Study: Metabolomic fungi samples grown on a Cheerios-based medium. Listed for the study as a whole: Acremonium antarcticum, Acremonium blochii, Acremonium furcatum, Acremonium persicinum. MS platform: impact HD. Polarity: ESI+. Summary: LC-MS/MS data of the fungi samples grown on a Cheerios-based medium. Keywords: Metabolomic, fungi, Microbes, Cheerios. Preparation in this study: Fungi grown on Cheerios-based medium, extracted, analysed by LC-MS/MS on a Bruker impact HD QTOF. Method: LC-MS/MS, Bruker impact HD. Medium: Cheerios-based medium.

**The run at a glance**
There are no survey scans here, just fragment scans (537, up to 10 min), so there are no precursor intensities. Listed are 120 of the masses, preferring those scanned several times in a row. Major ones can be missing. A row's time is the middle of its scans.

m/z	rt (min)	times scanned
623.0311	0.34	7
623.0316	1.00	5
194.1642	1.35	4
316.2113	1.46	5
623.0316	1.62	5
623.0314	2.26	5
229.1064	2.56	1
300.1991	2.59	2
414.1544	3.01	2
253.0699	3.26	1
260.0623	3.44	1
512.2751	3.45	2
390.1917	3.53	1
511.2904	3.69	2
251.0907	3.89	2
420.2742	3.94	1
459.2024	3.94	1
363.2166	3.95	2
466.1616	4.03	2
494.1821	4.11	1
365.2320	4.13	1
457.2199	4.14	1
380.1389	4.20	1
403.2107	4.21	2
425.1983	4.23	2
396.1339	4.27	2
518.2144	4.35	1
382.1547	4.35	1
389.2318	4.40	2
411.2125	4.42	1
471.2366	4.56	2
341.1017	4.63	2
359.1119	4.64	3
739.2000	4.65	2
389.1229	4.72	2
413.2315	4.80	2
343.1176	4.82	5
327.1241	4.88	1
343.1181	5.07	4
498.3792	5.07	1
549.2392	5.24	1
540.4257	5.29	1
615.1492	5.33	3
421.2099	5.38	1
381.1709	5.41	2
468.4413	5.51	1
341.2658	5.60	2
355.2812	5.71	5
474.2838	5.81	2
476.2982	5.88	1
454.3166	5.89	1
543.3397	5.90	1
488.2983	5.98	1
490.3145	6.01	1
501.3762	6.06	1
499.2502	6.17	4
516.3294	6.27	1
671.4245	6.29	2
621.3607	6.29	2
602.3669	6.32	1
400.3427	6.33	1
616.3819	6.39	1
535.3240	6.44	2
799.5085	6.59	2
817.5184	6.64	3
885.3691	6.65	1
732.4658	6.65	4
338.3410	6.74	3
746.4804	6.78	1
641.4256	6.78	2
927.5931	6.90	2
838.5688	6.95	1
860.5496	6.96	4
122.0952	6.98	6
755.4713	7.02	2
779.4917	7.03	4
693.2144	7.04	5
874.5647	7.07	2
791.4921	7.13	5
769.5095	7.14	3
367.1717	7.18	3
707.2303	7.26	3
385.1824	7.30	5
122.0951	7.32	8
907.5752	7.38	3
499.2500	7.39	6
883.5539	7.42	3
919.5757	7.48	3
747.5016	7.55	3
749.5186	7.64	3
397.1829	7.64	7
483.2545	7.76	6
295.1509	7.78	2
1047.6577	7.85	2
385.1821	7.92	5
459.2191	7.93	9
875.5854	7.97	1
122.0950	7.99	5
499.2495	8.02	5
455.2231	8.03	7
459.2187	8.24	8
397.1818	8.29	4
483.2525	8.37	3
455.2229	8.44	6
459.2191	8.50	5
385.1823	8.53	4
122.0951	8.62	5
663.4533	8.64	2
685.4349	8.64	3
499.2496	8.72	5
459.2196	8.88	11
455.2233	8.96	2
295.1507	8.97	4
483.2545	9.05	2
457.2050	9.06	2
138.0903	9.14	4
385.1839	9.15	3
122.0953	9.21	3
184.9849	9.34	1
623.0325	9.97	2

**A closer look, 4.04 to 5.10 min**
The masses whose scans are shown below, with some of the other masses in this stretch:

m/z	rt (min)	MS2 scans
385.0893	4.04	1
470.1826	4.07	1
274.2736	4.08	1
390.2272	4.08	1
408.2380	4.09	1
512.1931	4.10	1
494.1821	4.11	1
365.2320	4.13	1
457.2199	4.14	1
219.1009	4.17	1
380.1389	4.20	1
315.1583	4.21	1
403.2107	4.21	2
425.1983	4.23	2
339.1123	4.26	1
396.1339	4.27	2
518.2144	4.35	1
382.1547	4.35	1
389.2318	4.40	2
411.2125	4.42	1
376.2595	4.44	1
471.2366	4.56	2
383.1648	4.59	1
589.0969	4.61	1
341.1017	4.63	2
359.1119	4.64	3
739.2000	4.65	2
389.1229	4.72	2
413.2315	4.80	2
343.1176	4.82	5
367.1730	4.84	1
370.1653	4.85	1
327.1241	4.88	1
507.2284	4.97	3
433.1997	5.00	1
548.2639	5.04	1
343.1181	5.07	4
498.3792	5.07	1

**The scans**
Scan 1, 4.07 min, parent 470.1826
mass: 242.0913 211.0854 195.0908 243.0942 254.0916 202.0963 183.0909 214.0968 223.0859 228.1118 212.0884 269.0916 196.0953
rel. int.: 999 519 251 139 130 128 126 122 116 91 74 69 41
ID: Likely formula C26H23N5O4 ([M+H]+, ion C26H24N5O4+). Class: Diazanaphthalenes.
Chance of each structure for C26H23N5O4 [M+H]+: Fumiquinazoline K, CN1C(=O)C2CC3(O)c4ccccc4N4C(=O)C5(CC5)N(CC1c1nc5ccccc5c(=O)n12)C43 (0.24) | C=C1c2nc3ccccc3c(=O)n2C(CC2(O)c3ccccc3N3C(=O)C4(CC4)NC32)C(=O)N1C (in silico) (0.03) | not listed (0.73)
Peak formulas, by exact mass: m/z 183.0909 C12H11N2+ | m/z 195.0908 C13H11N2+ | m/z 202.0963 C11H12N3O+ | m/z 211.0854 C13H11N2O+ | m/z 214.0968 C12H12N3O+ | m/z 223.0859 C14H11N2O+ | m/z 228.1118 C13H14N3O+ | m/z 242.0913 C13H12N3O2+ | m/z 254.0916 C14H12N3O2+ | m/z 269.0916 C15H13N2O3+

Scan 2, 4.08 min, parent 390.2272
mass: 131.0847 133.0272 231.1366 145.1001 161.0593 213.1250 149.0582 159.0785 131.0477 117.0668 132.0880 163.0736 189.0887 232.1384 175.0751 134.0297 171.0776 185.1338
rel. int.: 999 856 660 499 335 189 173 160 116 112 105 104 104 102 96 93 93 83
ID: The ion is C22H32NO5+. Class: Naphthofurans.
Peak formulas, by exact mass: m/z 131.0477 C9H7O+ | m/z 131.0847 C10H11+ | m/z 133.0272 C8H5O2+ | m/z 145.1001 C11H13+ | m/z 149.0582 C9H9O2+ | m/z 159.0785 C11H11O+ | m/z 161.0593 C10H9O2+ | m/z 163.0736 C10H11O2+ | m/z 175.0751 C11H11O2+ | m/z 213.1250 C15H17O+ | m/z 231.1366 C15H19O2+

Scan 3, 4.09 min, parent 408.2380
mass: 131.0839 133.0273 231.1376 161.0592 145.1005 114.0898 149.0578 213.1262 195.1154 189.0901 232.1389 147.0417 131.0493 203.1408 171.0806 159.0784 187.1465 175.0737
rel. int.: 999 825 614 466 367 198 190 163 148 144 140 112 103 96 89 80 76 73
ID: Level 2: Berkedrimane B | C22H33NO6 | [M+H]+ | CC(=O)NC(C(=O)OC1CCC(C)(C)C2CC=C3C(=O)OCC3(O)C12C)C(C)C.
Peak formulas, by exact mass: m/z 114.0898 C6H12NO+ | m/z 131.0839 C10H11+ | m/z 133.0273 C8H5O2+ | m/z 145.1005 C11H13+ | m/z 149.0578 C9H9O2+ | m/z 161.0592 C10H9O2+ | m/z 175.0737 C11H11O2+ | m/z 187.1465 C14H19+ | m/z 189.0901 C12H13O2+ | m/z 195.1154 C15H15+ | m/z 203.1408 C14H19O+ | m/z 213.1262 C15H17O+ | m/z 231.1376 C15H19O2+

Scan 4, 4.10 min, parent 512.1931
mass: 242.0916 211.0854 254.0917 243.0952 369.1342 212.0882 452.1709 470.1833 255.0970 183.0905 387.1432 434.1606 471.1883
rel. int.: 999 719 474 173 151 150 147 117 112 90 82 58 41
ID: Likely formula C28H25N5O5 ([M+H]+, ion C28H26N5O5+).
Chance of each structure: CC(=O)OC1(CC2C(=O)N(C)C(C)(O)c3nc4ccccc4c(=O)n32)c2ccccc2N2C(=O)C3(CC3)NC21 as [M+H-H2O]+ (in silico) (0.07) | Fumiquinazoline P, C=C1c2nc3ccccc3c(=O)n2C(CC2(O)c3ccccc3N3C(=O)C4(CC4)N(C(C)=O)C32)C(=O)N1C as [M+H]+ (0.05) | Fumiquinazoline N, CC(=O)N1C2N(C(=O)C13CC3)c1ccccc1C2(O)CC1C(=O)N(C)C(C)(O)c2nc3ccccc3c(=O)n21 as [M+H-H2O]+ (0.04) | not listed (0.84)
Peak formulas, by exact mass: m/z 183.0905 C12H11N2+ | m/z 211.0854 C13H11N2O+ | m/z 242.0916 C13H12N3O2+ | m/z 254.0917 C14H12N3O2+ | m/z 369.1342 C24H19NO3+• | m/z 387.1432 C22H19N4O3+

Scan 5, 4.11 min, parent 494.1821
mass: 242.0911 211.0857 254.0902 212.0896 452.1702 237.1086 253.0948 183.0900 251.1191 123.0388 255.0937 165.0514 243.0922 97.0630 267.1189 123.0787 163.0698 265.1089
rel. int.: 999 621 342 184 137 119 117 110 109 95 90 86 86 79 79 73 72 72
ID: Elutes with scan 4, and together they fit one molecule, C28H25N5O5, as [M+H]+ there and [M+H-H2O]+ here. The ion is then C28H24N5O4+.
Peak formulas, by exact mass: m/z 163.0698 C5H11N2O4+ | m/z 183.0900 C12H11N2+ | m/z 211.0857 C13H11N2O+ | m/z 237.1086 C11H15N3O3+• | m/z 242.0911 C13H12N3O2+ | m/z 253.0948 C15H13N2O2+ | m/z 254.0902 C14H12N3O2+

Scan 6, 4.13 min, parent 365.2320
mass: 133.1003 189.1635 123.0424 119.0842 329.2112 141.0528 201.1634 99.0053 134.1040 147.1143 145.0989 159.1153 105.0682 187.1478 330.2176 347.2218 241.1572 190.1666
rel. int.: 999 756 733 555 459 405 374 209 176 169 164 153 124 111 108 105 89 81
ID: Best ion formula, uncertain: C21H33O5+. This scan alone may not settle the call.
Peak formulas, by exact mass: m/z 105.0682 C8H9+ | m/z 119.0842 C9H11+ | m/z 133.1003 C10H13+ | m/z 141.0528 C7H9O3+ | m/z 159.1153 C12H15+ | m/z 187.1478 C14H19+ | m/z 189.1635 C14H21+ | m/z 201.1634 C15H21+

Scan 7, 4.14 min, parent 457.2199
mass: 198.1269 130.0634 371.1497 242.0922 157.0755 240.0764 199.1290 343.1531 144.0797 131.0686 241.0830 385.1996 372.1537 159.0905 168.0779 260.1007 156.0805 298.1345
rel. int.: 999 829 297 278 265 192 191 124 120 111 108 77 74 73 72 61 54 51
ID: Best ion formula, uncertain: C26H33O7+. This scan alone may not settle the call.

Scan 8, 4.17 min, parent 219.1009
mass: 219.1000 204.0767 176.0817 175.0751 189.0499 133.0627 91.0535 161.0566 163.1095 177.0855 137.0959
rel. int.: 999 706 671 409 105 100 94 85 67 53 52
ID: Likely formula C13H14O3 ([M+H]+, ion C13H15O3+).
Chance of each structure for C13H14O3 [M+H]+: 7-methoxy-2,3,6-trimethylchromone, COc1cc2oc(C)c(C)c(=O)c2cc1C (0.13) | 7-methoxy-2,3,8-trimethylchromen-4-one, COc1ccc2c(=O)c(C)c(C)oc2c1C (0.08) | 2-ethyl-7-methoxy-5-methylchromen-4-one, CCc1cc(=O)c2c(C)cc(OC)cc2o1 (0.06) | 2-ethyl-7-methoxy-8-methylchromen-4-one, CCc1cc(=O)c2ccc(OC)c(C)c2o1 (0.04) | not listed (0.69)
Peak formulas, by exact mass: m/z 91.0535 C7H7+ | m/z 137.0959 C9H13O+ (C4H2O2 lost) | m/z 175.0751 C11H11O2+ (C2H4O lost) | m/z 176.0817 C11H12O2+• | m/z 204.0767 C12H12O3+• | m/z 219.1000 C13H15O3+ (precursor)

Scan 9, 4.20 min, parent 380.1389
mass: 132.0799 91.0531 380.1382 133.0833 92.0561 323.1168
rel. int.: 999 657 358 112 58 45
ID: [M+H]+ of Benzomalvin B (C24H17N3O2); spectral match. CN1C(=O)c2ccccc2-n2c(nc3ccccc3c2=O)C1=Cc1ccccc1.
Peak formulas, by exact mass: m/z 91.0531 C7H7+ benzyl/tropylium | m/z 132.0799 C9H10N+ | m/z 323.1168 C22H15N2O+ (C2H3NO lost) | m/z 380.1382 C24H18N3O2+ (precursor)

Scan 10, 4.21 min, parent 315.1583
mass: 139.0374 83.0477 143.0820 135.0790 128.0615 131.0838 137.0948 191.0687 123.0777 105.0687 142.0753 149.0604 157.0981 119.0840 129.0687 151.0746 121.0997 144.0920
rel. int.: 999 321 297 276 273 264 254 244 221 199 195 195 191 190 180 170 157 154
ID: The ion is C19H23O4+.
Peak formulas, by exact mass: m/z 83.0477 C5H7O+ | m/z 105.0687 C8H9+ | m/z 119.0840 C9H11+ | m/z 121.0997 C9H13+ | m/z 128.0615 C10H8+• | m/z 129.0687 C10H9+ | m/z 131.0838 C10H11+ | m/z 135.0790 C9H11O+ | m/z 137.0948 C9H13O+ | m/z 139.0374 C7H7O3+ | m/z 144.0920 C11H12+• | m/z 151.0746 C9H11O2+ | m/z 191.0687 C11H11O3+

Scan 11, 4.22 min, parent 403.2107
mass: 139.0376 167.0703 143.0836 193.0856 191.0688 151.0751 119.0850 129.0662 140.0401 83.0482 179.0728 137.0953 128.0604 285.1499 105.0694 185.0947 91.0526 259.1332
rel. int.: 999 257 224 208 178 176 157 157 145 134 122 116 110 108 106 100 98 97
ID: Likely formula C23H30O6 ([M+H]+, ion C23H31O6+).
Chance of each structure for C23H30O6 [M+H]+: Citreoviridin, COc1cc(=O)oc(C=CC=CC=CC(C)=CC2(C)OC(C)C(C)(O)C2O)c1C (0.16) | Citreoviridin 1b, COc1cc(C=CC=CC=CC(C)=CC2(C)OC(C)C(C)(O)C2O)oc(=O)c1C (0.10) | not listed (0.74)
Peak formulas, by exact mass: m/z 83.0482 C5H7O+ | m/z 105.0694 C8H9+ | m/z 119.0850 C9H11+ | m/z 128.0604 C10H8+• | m/z 137.0953 C9H13O+ | m/z 139.0376 C7H7O3+ | m/z 143.0836 C11H11+ | m/z 151.0751 C9H11O2+ | m/z 185.0947 C13H13O+ | m/z 191.0688 C11H11O3+ | m/z 193.0856 C11H13O3+

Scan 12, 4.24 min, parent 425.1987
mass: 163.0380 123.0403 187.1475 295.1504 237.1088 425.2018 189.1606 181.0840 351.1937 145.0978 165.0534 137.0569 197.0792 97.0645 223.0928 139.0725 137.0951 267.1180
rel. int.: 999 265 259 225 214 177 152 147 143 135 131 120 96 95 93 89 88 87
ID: By mass alone: 97.0645 C6H9O+. No confident formula. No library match.

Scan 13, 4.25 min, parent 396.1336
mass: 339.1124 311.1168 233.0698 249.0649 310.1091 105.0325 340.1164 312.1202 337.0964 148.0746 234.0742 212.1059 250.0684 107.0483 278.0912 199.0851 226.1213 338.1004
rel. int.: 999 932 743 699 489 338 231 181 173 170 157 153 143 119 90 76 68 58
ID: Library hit: 6'-methyl-3-phenylspiro[oxirane-2,7'-quinazolino[3,2-a][1,4]benzodiazepine]-5',13'-dione; C24H17N3O3; [M+H]+; CN1C(=O)c2ccccc2-n2c(nc3ccccc3c2=O)C12OC2c1ccccc1.
Peak formulas, by exact mass: m/z 105.0325 C7H5O+ benzoyl | m/z 107.0483 C7H7O+ | m/z 148.0746 C9H10NO+ | m/z 233.0698 C15H9N2O+ | m/z 249.0649 C15H9N2O2+ | m/z 278.0912 C16H12N3O2+ | m/z 310.1091 C21H14N2O+• | m/z 311.1168 C21H15N2O+ (C3H3NO2 lost) | m/z 337.0964 C22H13N2O2+ (C2H5NO lost) | m/z 339.1124 C22H15N2O2+ (C2H3NO lost)

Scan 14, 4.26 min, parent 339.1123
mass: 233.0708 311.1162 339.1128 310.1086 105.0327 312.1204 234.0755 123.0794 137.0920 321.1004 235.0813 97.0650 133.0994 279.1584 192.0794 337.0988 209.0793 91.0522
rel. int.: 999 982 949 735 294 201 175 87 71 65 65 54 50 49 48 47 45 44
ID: Losses from the precursor: CO to 311.1162. By mass alone: 97.0650 C6H9O+. Ranked ion formulas (unconfirmed): C14H19N4O4S+, score 0.20. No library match.

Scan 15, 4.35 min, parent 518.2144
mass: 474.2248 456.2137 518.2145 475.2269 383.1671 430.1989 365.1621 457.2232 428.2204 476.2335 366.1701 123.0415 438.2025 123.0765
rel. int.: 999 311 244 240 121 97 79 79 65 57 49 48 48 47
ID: The ion is C28H33NNaO7+.

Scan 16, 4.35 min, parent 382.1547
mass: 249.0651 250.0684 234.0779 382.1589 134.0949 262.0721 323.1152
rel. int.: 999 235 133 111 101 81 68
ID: Tentative: Benzomalvin-A (C24H19N3O2, [M+H]+), CN1C(=O)c2ccccc2-n2c(nc3ccccc3c2=O)C1Cc1ccccc1, or a close isomer.
Peak formulas, by exact mass: m/z 134.0949 C9H12N+ | m/z 234.0779 C15H10N2O+• | m/z 249.0651 C15H9N2O2+ | m/z 323.1152 C22H15N2O+ (C2H5NO lost)

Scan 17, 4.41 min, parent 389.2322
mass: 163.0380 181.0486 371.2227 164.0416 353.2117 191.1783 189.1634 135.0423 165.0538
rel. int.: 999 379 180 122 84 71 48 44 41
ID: Tentatively Mer-NF5003E, CC1CCC2C(C)(C)C(O)CCC2(C)C12Cc1c(O)cc(CO)c(C=O)c1O2 or a related isomer (C23H32O5, [M+H]+).
Chance of each structure for C23H32O5 [M+H]+: Mer-NF5003E, CC1CCC2C(C)(C)C(O)CCC2(C)C12Cc1c(O)cc(CO)c(C=O)c1O2 (0.36) | Myrothecisin D, CC1CCC2C(=CCC(O)C2(C)C)C1(C)Cc1c(O)cc(CO)c(C=O)c1O (0.19) | CC1CCC2C(C)(C)C(O)CCC2(C)C12Cc1c(cc(CO)c(C=O)c1O)O2 (0.13) | not listed (0.32)
Peak formulas, by exact mass: m/z 135.0423 C8H7O2+ | m/z 163.0380 C9H7O3+ | m/z 165.0538 C9H9O3+ | m/z 181.0486 C9H9O4+ | m/z 189.1634 C14H21+ | m/z 191.1783 C14H23+

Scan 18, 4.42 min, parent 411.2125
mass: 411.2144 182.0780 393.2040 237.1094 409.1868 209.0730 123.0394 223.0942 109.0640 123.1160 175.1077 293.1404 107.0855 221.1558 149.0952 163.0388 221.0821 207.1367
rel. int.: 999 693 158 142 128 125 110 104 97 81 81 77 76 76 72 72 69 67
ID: Comes out with scan 17, and together they fit one molecule, C23H32O5, as [M+H]+ there and [M+Na]+ here. Without that clue: By mass alone: 149.0952 C10H13O+, 123.1160 C9H15+, 107.0855 C8H11+. No confident formula. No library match.

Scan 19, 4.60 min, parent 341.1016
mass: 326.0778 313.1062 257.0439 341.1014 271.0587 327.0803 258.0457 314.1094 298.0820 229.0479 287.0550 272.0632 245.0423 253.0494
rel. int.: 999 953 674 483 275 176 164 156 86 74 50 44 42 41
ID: The ion is C19H17O6+.
Peak formulas, by exact mass: m/z 229.0479 C13H9O4+ | m/z 245.0423 C13H9O5+ (C6H8O lost) | m/z 257.0439 C14H9O5+ (C5H8O lost) | m/z 271.0587 C15H11O5+ (C4H6O lost) | m/z 313.1062 C18H17O5+ (CO lost) | m/z 326.0778 C18H14O6+• | m/z 341.1014 C19H17O6+ (precursor)

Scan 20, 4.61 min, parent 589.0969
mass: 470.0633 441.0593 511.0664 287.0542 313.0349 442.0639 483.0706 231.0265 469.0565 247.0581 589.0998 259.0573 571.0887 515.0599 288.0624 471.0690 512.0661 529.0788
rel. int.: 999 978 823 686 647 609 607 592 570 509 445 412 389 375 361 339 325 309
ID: The ion is C30H21O13+.

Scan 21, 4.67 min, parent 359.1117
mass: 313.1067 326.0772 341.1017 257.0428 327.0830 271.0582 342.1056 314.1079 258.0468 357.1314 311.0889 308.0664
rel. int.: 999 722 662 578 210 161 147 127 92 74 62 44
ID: Best ion formula, uncertain: C19H19O7+. This ion alone may not settle the call.

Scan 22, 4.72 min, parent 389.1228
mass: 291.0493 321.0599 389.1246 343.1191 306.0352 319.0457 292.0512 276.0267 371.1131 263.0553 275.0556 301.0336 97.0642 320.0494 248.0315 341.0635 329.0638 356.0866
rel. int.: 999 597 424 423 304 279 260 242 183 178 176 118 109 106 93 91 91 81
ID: Likely formula C20H20O8 ([M+H]+, ion C20H21O8+).
Peak formulas, by exact mass: m/z 97.0642 C6H9O+ | m/z 291.0493 C14H11O7+ (C6H10O lost) | m/z 301.0336 C15H9O7+ (C5H12O lost) | m/z 306.0352 C14H10O8+• | m/z 321.0599 C15H13O8+ (C5H8 lost) | m/z 329.0638 C17H13O7+ (C3H8O lost) | m/z 341.0635 C18H13O7+ | m/z 389.1246 C20H21O8+ (precursor)

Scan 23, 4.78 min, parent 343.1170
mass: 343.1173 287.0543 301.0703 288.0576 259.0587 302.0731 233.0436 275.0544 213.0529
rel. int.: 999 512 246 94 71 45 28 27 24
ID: The ion is C19H19O6+.
Peak formulas, by exact mass: m/z 213.0529 C13H9O3+ | m/z 233.0436 C12H9O5+ | m/z 259.0587 C14H11O5+ (C5H8O lost) | m/z 275.0544 C14H11O6+ (C5H8 lost) | m/z 287.0543 C15H11O6+ (C4H8 lost) | m/z 301.0703 C16H13O6+ (C3H6 lost) | m/z 343.1173 C19H19O6+ (precursor)

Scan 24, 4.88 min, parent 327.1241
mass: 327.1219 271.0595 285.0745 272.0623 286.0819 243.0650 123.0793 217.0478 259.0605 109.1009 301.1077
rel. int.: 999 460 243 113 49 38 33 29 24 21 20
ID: Losses from the precursor: C4H8 to 271.0595. Ranked ion formulas (unconfirmed): C20H15N4O+, score 0.16. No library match.

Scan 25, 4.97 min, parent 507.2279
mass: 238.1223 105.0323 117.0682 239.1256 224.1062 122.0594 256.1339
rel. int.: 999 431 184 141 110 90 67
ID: [M+H]+, C32H30N2O4, O=C(NC(COC(=O)C(Cc1ccccc1)NC(=O)c1ccccc1)Cc1ccccc1)c1ccccc1, Asperphenamate [level 2].
Peak formulas, by exact mass: m/z 105.0323 C7H5O+ benzoyl | m/z 117.0682 C9H9+ | m/z 122.0594 C7H8NO+ | m/z 224.1062 C15H14NO+ | m/z 238.1223 C16H16NO+

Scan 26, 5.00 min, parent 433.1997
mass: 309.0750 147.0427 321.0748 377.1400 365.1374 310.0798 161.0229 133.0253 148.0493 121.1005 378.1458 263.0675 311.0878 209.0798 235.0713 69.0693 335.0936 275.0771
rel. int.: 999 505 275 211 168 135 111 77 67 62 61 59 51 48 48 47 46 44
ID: Tentatively aspulvinone H, CC(C)=CCc1cc(C=C2OC(=O)C(c3ccc(O)c(CC=C(C)C)c3)=C2O)ccc1O or a related isomer (C27H28O5, [M+H]+).
Chance of each structure for C27H28O5 [M+H]+: aspulvinone H, CC(C)=CCc1cc(C=C2OC(=O)C(c3ccc(O)c(CC=C(C)C)c3)=C2O)ccc1O (0.41) | not listed (0.59)
Peak formulas, by exact mass: m/z 69.0693 C5H9+ | m/z 121.1005 C9H13+ | m/z 147.0427 C9H7O2+ | m/z 161.0229 C9H5O3+ | m/z 209.0798 C11H13O4+ | m/z 263.0675 C17H11O3+ | m/z 309.0750 C18H13O5+ | m/z 311.0878 C18H15O5+ | m/z 321.0748 C19H13O5+ | m/z 365.1374 C22H21O5+ (C5H8 lost)

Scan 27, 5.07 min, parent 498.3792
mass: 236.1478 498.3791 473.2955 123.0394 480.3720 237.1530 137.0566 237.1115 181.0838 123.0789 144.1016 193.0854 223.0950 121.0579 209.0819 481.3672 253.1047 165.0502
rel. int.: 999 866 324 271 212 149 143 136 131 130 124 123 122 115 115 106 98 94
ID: LDGTS 18:2, C28H51NO6, [M+H]+; lyso-DGTS or lyso-DGTA betaine lipid by its class-specific fragments.
Peak formulas, by exact mass: m/z 123.0789 C8H11O+ | m/z 144.1016 C7H14NO2+ | m/z 181.0838 C10H13O3+ | m/z 193.0854 C11H13O3+ | m/z 223.0950 C12H15O4+ | m/z 236.1478 C10H22NO5+ | m/z 237.1115 C13H17O4+ | m/z 253.1047 C13H17O5+ | m/z 498.3791 C28H52NO6+ (precursor)

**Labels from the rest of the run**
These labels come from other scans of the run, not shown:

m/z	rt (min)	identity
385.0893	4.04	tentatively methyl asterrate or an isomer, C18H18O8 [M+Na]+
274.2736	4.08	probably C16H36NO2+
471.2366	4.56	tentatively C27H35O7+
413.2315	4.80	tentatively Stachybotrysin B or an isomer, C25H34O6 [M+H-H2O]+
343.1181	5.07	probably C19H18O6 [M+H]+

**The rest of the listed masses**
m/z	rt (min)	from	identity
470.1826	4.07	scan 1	probably C26H23N5O4 [M+H]+
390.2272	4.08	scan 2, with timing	probably [M+H-H2O]+ of the molecule that gives 408.2380 (putatively Berkedrimane B)
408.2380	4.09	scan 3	putatively Berkedrimane B, C22H33NO6 [M+H]+
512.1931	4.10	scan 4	probably C28H25N5O5 [M+H]+
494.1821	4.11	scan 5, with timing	probably [M+H-H2O]+ of the molecule that gives 512.1931 (C28H25N5O5)
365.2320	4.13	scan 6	tentatively C21H33O5+
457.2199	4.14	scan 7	tentatively C26H33O7+
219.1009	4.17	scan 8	probably C13H14O3 [M+H]+
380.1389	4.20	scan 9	putatively Benzomalvin B, C24H17N3O2 [M+H]+
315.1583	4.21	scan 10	C19H23O4+
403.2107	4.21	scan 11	probably C23H30O6 [M+H]+
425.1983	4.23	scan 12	not assigned
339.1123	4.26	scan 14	not assigned
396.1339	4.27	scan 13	putatively 6'-methyl-3-phenylspiro[oxirane-2,7'-quinazolino[3,2-a][1,4]benzodiazepine]-5',13'-dione, C24H17N3O3 [M+H]+
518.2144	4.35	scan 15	probably C28H33NNaO7+
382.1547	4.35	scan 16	tentatively Benzomalvin-A or an isomer, C24H19N3O2 [M+H]+
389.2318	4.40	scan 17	tentatively Mer-NF5003E or an isomer, C23H32O5 [M+H]+
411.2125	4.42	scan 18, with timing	probably [M+Na]+ of the molecule that gives 389.2318 (tentatively Mer-NF5003E or an isomer)
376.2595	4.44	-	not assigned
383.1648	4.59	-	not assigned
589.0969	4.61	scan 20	probably C30H21O13+
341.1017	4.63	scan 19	C19H17O6+
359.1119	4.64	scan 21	tentatively C19H19O7+
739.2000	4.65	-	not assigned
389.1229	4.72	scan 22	probably C20H20O8 [M+H]+
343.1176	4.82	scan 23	C19H19O6+
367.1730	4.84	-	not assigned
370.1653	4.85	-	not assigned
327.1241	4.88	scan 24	not assigned
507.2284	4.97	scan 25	putatively Asperphenamate, C32H30N2O4 [M+H]+
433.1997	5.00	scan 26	tentatively aspulvinone H or an isomer, C27H28O5 [M+H]+
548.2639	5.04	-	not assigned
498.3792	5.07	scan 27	LDGTS 18:2, C28H51NO6 [M+H]+

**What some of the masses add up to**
- At 4.09 min, 2 masses probably come from one molecule, putatively Berkedrimane B (C22H33NO6): 408.2380 [M+H]+ and 390.2272 [M+H-H2O]+.
- At 4.10 min, 2 masses probably come from one molecule, C28H25N5O5: 512.1931 [M+H]+ and 494.1821 [M+H-H2O]+.
- At 4.40 min, 2 masses probably come from one molecule, tentatively Mer-NF5003E or an isomer (C23H32O5): 389.2318 [M+H]+ and 411.2125 [M+Na]+.